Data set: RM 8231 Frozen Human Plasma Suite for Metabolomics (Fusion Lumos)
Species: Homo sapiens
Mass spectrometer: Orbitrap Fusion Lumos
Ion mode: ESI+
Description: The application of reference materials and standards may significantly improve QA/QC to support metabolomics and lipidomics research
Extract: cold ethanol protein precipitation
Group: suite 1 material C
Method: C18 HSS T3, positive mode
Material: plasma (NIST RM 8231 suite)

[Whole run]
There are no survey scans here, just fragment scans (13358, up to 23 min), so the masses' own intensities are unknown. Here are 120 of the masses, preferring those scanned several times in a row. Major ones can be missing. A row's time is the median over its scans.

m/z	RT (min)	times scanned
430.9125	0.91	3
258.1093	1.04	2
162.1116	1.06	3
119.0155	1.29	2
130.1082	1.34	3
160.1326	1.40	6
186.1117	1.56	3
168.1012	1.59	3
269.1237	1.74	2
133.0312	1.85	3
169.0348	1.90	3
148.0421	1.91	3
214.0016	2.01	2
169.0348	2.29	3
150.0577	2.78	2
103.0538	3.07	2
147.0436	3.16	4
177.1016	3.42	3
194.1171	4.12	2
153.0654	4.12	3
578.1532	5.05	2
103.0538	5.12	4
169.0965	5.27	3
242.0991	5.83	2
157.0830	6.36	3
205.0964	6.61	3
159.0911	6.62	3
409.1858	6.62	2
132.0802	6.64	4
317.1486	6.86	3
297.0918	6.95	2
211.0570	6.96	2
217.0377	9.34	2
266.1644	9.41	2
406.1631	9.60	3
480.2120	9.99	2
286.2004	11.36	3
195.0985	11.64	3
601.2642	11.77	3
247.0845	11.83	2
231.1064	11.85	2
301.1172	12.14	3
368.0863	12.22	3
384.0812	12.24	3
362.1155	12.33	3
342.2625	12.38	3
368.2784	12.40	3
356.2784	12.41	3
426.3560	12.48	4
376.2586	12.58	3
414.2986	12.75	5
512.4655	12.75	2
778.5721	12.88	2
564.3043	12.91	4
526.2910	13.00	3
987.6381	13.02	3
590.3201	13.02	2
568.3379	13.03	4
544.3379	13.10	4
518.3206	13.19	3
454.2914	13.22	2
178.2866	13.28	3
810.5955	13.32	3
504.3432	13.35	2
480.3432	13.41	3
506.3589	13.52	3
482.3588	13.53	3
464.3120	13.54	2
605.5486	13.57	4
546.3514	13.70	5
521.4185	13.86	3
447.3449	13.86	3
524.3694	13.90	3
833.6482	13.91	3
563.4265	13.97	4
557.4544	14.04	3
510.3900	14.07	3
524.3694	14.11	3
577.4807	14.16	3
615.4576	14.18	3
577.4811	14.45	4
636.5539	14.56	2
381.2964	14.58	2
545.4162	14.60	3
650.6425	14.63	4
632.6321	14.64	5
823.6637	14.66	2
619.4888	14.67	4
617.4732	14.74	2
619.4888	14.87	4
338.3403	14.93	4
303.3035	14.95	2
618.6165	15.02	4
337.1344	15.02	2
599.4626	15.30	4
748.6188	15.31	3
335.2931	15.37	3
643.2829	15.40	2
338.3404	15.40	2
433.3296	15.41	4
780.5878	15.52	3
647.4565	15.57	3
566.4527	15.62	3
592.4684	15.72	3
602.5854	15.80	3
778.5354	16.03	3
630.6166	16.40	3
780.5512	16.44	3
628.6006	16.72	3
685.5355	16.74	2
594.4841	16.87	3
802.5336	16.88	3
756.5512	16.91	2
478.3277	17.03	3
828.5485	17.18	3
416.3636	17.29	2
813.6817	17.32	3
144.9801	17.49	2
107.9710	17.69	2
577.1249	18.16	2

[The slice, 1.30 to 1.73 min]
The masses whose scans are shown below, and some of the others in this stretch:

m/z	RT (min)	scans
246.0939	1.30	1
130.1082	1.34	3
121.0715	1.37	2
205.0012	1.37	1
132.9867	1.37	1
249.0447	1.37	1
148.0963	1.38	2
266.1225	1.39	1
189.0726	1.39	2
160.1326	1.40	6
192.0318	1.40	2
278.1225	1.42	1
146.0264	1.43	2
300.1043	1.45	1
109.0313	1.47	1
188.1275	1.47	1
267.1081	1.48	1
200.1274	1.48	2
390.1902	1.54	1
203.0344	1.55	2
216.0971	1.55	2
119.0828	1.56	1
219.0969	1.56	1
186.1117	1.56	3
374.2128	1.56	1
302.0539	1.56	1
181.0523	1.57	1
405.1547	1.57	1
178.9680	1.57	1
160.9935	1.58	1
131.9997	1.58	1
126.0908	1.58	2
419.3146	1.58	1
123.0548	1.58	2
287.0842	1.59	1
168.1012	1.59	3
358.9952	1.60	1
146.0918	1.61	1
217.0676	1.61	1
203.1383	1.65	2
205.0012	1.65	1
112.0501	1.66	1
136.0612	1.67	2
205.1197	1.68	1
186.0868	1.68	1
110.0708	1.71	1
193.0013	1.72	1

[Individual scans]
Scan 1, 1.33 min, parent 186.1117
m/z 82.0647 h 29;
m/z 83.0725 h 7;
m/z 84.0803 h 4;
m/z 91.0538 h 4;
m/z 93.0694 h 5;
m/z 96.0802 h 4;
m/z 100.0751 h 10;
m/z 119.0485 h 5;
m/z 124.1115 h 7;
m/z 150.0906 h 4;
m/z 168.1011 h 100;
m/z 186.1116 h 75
Assigned product ions: 168.1011 C9H14NO2+, 124.1115 C8H14N+, 100.0751 C5H10NO+, 93.0694 C7H9+, 82.0647 C5H8N+. C9H15NO3, [M+H]+: Ecgonine or an isomer (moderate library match). CN1C2CCC1C(C(=O)O)C(O)C2

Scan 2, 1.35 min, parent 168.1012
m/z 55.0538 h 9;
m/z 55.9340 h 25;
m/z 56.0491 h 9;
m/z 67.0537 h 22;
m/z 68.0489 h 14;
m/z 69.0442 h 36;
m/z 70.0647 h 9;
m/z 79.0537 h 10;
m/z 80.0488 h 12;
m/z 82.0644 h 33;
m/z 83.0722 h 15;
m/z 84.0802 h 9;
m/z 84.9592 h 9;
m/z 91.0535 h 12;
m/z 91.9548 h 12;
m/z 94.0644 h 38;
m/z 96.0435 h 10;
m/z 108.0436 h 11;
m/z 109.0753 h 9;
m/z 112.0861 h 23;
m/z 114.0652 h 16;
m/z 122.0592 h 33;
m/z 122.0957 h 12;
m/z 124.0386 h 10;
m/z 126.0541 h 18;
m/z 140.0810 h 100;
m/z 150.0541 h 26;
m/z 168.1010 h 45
Neutral losses: C3H6 to 126.0541, CH2O2 to 122.0957, C2H6O to 122.0592. Tentative composition C9H14NO2+.

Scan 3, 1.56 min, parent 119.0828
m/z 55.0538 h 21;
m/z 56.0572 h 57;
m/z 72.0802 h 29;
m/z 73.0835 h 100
Low-mass fragments fit 72.0802 C4H10N+, 55.0538 C4H7+. No confident formula. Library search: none.

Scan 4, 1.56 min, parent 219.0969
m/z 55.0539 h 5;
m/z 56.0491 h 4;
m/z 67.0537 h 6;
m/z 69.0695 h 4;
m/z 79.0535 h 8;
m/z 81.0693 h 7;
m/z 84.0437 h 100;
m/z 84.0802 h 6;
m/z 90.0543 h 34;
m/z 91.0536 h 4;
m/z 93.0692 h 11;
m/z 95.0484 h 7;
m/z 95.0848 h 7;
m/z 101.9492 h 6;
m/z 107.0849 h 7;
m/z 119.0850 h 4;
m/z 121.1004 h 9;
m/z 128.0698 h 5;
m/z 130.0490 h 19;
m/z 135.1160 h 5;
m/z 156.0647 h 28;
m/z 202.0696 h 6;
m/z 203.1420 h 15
Neutral losses: C5H7NO3 to 90.0543. Fragments: 156.0647 C7H10NO3+, 130.0490 C5H8NO3+, 93.0692 C7H9+, 90.0543 C3H8NO2+, 84.0437 C4H6NO+, 79.0535 C6H7+. Likely CC(NC(=O)CCC(N)C(=O)O)C(=O)O or a close isomer (C8H14N2O5, [M+H]+). Confidence 0.80.
Possible structures for C8H14N2O5 [M+H]+ (probability): CC(NC(=O)CCC(N)C(=O)O)C(=O)O, p=0.48; none of these, p=0.52

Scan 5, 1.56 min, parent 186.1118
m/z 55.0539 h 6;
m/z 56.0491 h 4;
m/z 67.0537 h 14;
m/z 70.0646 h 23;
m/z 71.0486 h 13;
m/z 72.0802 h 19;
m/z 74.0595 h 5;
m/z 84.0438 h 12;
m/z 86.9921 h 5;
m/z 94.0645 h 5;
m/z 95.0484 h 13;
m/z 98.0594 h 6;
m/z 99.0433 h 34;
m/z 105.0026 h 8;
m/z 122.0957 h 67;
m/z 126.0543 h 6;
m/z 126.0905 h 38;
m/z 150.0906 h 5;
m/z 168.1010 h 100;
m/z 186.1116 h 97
Likely formula C9H15NO3 ([M+H]+, ion C9H16NO3+). Confidence 0.86.

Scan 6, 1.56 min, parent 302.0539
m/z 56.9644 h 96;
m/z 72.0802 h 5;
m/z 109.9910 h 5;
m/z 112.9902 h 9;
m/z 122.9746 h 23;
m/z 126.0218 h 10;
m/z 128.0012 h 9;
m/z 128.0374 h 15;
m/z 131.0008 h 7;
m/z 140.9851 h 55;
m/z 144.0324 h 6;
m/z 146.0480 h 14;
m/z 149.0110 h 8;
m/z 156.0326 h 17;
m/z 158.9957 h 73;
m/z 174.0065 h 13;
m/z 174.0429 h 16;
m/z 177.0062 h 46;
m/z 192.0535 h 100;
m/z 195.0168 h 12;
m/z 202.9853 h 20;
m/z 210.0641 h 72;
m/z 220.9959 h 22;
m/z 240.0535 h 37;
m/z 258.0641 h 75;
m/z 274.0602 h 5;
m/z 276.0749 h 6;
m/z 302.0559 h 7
Reads as calcium adduct ion (CaC10H16NO7+). Confidence 0.76.

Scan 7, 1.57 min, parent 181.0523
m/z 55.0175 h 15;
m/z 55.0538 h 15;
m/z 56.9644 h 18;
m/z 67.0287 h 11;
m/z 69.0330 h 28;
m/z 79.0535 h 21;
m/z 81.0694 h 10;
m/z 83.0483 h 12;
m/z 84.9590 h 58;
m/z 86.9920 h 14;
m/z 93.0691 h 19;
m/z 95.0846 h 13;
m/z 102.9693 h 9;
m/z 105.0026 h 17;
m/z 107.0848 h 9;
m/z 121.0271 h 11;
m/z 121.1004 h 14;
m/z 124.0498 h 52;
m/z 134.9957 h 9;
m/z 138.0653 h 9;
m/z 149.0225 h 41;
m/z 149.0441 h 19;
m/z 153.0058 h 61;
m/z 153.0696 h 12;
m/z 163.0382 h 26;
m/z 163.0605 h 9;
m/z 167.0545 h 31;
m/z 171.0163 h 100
Tentative composition C6H13O4S+. A better scan would help confirm this. Much of the strong signal is not assigned to this ion.

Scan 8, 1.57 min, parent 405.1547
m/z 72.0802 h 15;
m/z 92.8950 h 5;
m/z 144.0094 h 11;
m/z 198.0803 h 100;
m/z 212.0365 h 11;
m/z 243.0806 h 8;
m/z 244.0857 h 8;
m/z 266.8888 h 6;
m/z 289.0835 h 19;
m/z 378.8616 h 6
Low-mass fragments fit 72.0802 C4H10N+. Tentative formulas, best first: C20H23F2N4OS+, score 0.88. If right, neutral C20H22F2N4OS, [M+H]+. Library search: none.

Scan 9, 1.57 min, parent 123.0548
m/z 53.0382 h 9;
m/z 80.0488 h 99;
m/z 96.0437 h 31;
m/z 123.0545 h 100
Neutral losses: CHN (hydrogen cyanide) to 96.0437, CHNO (isocyanic acid) to 80.0488. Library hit: Nicotinamide; C6H6N2O; [M+H]+; NC(=O)c1cccnc1.

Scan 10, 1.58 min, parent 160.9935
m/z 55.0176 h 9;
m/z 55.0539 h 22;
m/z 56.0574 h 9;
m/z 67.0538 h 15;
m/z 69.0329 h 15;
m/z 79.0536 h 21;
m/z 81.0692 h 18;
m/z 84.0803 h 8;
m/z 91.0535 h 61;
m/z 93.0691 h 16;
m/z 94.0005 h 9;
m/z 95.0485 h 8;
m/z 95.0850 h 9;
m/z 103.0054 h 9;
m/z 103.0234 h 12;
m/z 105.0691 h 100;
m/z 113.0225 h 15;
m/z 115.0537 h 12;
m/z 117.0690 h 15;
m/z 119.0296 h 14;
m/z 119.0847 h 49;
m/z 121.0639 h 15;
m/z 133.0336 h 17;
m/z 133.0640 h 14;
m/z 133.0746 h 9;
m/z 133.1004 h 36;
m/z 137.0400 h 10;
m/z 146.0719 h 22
No confident formula. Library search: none.

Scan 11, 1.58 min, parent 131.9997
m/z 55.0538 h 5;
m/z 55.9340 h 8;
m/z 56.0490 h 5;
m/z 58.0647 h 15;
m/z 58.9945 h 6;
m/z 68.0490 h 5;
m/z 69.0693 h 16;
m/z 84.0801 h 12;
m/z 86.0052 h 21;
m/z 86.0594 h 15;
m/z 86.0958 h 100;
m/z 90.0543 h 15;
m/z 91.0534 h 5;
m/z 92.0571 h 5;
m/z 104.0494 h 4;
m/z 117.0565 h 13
No confident formula. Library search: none.

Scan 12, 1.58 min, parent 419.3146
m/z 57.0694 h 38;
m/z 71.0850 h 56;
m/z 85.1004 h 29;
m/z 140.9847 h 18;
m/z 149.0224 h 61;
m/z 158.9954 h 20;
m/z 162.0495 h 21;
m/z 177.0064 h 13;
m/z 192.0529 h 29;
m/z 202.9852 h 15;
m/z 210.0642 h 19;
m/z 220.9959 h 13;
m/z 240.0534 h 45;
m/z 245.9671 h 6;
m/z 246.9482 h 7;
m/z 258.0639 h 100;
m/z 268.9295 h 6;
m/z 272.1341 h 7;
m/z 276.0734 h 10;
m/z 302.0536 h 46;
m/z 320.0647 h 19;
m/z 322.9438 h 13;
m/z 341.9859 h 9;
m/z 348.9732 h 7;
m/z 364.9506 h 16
Fragments: 149.0224 C8H5O3+, 85.1004 C6H13+, 71.0850 C5H11+, 57.0694 C4H9+. Likely formula C26H42O4 ([M+H]+, ion C26H43O4+). Much of the strong signal is not assigned to this ion.

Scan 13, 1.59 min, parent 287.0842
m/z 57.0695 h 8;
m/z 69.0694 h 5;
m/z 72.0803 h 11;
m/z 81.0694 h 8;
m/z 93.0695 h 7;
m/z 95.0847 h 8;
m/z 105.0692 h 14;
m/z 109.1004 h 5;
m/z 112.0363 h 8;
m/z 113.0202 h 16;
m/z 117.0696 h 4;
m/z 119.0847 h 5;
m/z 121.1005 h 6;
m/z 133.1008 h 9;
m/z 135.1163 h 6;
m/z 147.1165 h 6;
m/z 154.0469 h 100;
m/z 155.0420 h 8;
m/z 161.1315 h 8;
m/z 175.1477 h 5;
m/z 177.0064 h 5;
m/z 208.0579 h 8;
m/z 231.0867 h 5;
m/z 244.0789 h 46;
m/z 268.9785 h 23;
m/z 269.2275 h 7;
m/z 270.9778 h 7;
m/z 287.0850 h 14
Neutral losses: HNCO to 244.0789. Assigned product ions: 154.0469 C5H9NNaO3+, 113.0202 C3H6NaO3+, 105.0692 C8H9+, 72.0803 C4H10N+. Likely formula C9H16N2O7 ([M+Na]+, ion C9H16N2NaO7+). Confidence 0.71.

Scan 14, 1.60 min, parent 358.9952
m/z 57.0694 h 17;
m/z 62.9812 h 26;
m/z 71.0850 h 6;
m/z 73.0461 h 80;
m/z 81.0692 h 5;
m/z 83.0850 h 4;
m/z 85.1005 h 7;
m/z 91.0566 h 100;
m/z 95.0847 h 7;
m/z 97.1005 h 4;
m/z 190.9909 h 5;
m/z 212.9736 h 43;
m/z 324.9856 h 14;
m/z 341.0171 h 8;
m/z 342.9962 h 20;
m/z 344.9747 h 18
Low-mass fragments fit 95.0847 C7H11+, 85.1005 C6H13+, 81.0692 C6H9+, 71.0850 C5H11+, 57.0694 C4H9+. No confident formula. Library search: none.

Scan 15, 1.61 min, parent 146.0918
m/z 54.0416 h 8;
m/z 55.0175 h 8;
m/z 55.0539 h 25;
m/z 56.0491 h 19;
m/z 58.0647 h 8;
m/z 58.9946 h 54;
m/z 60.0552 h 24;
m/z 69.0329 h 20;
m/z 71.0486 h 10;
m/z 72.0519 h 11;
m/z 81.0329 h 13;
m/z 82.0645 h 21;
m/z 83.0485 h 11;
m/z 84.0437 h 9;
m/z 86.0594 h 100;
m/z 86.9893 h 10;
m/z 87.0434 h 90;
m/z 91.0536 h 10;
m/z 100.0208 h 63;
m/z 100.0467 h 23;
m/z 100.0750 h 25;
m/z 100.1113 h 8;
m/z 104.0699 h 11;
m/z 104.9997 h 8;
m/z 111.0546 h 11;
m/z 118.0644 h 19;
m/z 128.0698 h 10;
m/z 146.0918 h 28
Fragments: 87.0434 C4H7O2+, 86.0594 C4H8NO+. Likely formula C5H11N3O2 ([M+H]+, ion C5H12N3O2+). Confidence 0.98.
Possible structures for C5H11N3O2 [M+H]+ (probability): 4-guanidinobutanoic acid, NC(N)=NCCCC(=O)O, p=0.46; 4-(hydrazinylmethylideneamino)butanoic acid, NN=CNCCCC(=O)O, p=0.07; none of these, p=0.47

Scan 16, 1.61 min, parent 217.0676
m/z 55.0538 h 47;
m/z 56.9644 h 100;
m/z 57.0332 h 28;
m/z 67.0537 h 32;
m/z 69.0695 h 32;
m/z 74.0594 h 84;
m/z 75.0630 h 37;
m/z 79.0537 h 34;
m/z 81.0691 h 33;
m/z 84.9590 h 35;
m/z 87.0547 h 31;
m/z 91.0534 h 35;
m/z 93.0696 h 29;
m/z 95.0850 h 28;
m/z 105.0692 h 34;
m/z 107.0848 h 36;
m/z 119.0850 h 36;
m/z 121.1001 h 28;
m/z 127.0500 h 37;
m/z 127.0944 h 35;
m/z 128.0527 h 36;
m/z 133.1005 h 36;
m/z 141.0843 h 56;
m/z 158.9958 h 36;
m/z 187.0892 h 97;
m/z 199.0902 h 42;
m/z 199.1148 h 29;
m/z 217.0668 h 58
Tentative composition C7H14NaO6+. This spectrum alone may not be enough to confirm it. Much of the strong signal is not assigned to this ion.

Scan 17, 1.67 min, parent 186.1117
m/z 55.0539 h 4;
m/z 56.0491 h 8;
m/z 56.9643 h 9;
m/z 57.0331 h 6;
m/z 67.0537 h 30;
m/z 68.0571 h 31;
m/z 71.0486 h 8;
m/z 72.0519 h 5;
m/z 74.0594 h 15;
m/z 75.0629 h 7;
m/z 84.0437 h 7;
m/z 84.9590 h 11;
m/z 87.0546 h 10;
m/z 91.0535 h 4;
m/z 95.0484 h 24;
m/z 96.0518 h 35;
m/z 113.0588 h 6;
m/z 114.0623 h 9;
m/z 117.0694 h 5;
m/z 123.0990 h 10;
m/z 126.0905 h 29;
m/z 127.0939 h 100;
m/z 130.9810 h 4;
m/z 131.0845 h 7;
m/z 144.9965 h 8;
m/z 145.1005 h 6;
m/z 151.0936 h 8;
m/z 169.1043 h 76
Neutral losses: C2H4O2 to 126.0905, C3H9NO2 to 95.0484. The ion is C9H16NO3+. A better scan would help confirm this. Much of the strong signal is not assigned to this ion.

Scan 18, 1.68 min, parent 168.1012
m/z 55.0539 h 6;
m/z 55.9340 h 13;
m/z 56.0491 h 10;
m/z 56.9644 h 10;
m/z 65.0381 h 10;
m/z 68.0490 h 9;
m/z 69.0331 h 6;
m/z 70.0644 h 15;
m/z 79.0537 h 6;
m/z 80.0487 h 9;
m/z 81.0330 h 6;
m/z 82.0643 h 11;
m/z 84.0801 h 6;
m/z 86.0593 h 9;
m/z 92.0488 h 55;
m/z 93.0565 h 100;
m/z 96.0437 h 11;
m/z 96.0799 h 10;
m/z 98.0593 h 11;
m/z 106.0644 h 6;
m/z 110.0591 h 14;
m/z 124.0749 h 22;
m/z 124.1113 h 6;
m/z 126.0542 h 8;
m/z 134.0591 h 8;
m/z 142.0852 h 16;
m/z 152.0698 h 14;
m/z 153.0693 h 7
Likely formula C9H13NO2 ([M+H]+, ion C9H14NO2+). Confidence 0.75.

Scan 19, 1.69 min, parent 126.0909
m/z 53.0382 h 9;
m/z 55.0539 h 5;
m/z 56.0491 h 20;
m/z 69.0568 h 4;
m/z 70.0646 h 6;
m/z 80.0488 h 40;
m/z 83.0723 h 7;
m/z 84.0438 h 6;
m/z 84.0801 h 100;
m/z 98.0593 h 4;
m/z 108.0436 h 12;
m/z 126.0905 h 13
The ion is C7H12NO+. Confidence 1.00.

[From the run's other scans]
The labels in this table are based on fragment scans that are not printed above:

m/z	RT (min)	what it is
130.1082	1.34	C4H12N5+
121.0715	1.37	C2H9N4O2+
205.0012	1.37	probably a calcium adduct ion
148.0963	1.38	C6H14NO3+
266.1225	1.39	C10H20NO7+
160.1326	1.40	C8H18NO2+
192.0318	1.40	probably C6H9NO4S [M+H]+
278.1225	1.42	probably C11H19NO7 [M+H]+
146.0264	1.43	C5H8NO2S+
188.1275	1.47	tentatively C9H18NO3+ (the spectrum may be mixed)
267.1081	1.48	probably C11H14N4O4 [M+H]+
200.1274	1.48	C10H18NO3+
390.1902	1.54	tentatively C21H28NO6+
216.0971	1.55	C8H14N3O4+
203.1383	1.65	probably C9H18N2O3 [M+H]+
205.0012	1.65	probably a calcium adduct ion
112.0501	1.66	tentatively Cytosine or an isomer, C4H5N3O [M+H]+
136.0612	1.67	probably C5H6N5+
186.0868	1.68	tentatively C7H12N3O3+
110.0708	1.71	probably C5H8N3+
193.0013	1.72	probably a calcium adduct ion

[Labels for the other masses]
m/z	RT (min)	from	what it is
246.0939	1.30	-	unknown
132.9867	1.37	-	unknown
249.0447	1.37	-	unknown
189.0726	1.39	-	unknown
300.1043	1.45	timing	probably [M+Na]+ of the molecule that gives 278.1225 (C11H19NO7)
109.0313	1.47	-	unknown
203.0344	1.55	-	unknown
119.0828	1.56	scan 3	unknown
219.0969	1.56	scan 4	likely CC(NC(=O)CCC(N)C(=O)O)C(=O)O or an isomer, C8H14N2O5 [M+H]+
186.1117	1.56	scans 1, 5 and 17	tentatively Ecgonine or an isomer, C9H15NO3 [M+H]+
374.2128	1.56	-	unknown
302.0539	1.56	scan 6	probably a calcium adduct ion
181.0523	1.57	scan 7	tentatively C6H13O4S+ (the spectrum may be mixed)
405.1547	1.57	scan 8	unknown
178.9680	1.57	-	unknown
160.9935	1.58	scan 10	unknown
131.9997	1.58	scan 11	unknown
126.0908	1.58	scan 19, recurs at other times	C7H12NO+ (perhaps background, or a peak's tail)
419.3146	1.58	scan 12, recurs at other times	probably C26H42O4 [M+H]+ (the spectrum may be mixed) (perhaps background, or a peak's tail)
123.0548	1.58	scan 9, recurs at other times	putatively Nicotinamide, C6H6N2O [M+H]+ (perhaps background, or a peak's tail)
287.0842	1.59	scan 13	probably C9H16N2O7 [M+Na]+
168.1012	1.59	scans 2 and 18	probably C9H13NO2 [M+H]+
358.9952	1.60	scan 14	unknown
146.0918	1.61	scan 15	probably C5H11N3O2 [M+H]+
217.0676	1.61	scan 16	tentatively C7H14NaO6+ (the spectrum may be mixed)
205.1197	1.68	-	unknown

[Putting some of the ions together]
- At 1.42 min, 2 masses probably come from one molecule, C11H19NO7: 278.1225 [M+H]+ and 300.1043 [M+Na]+.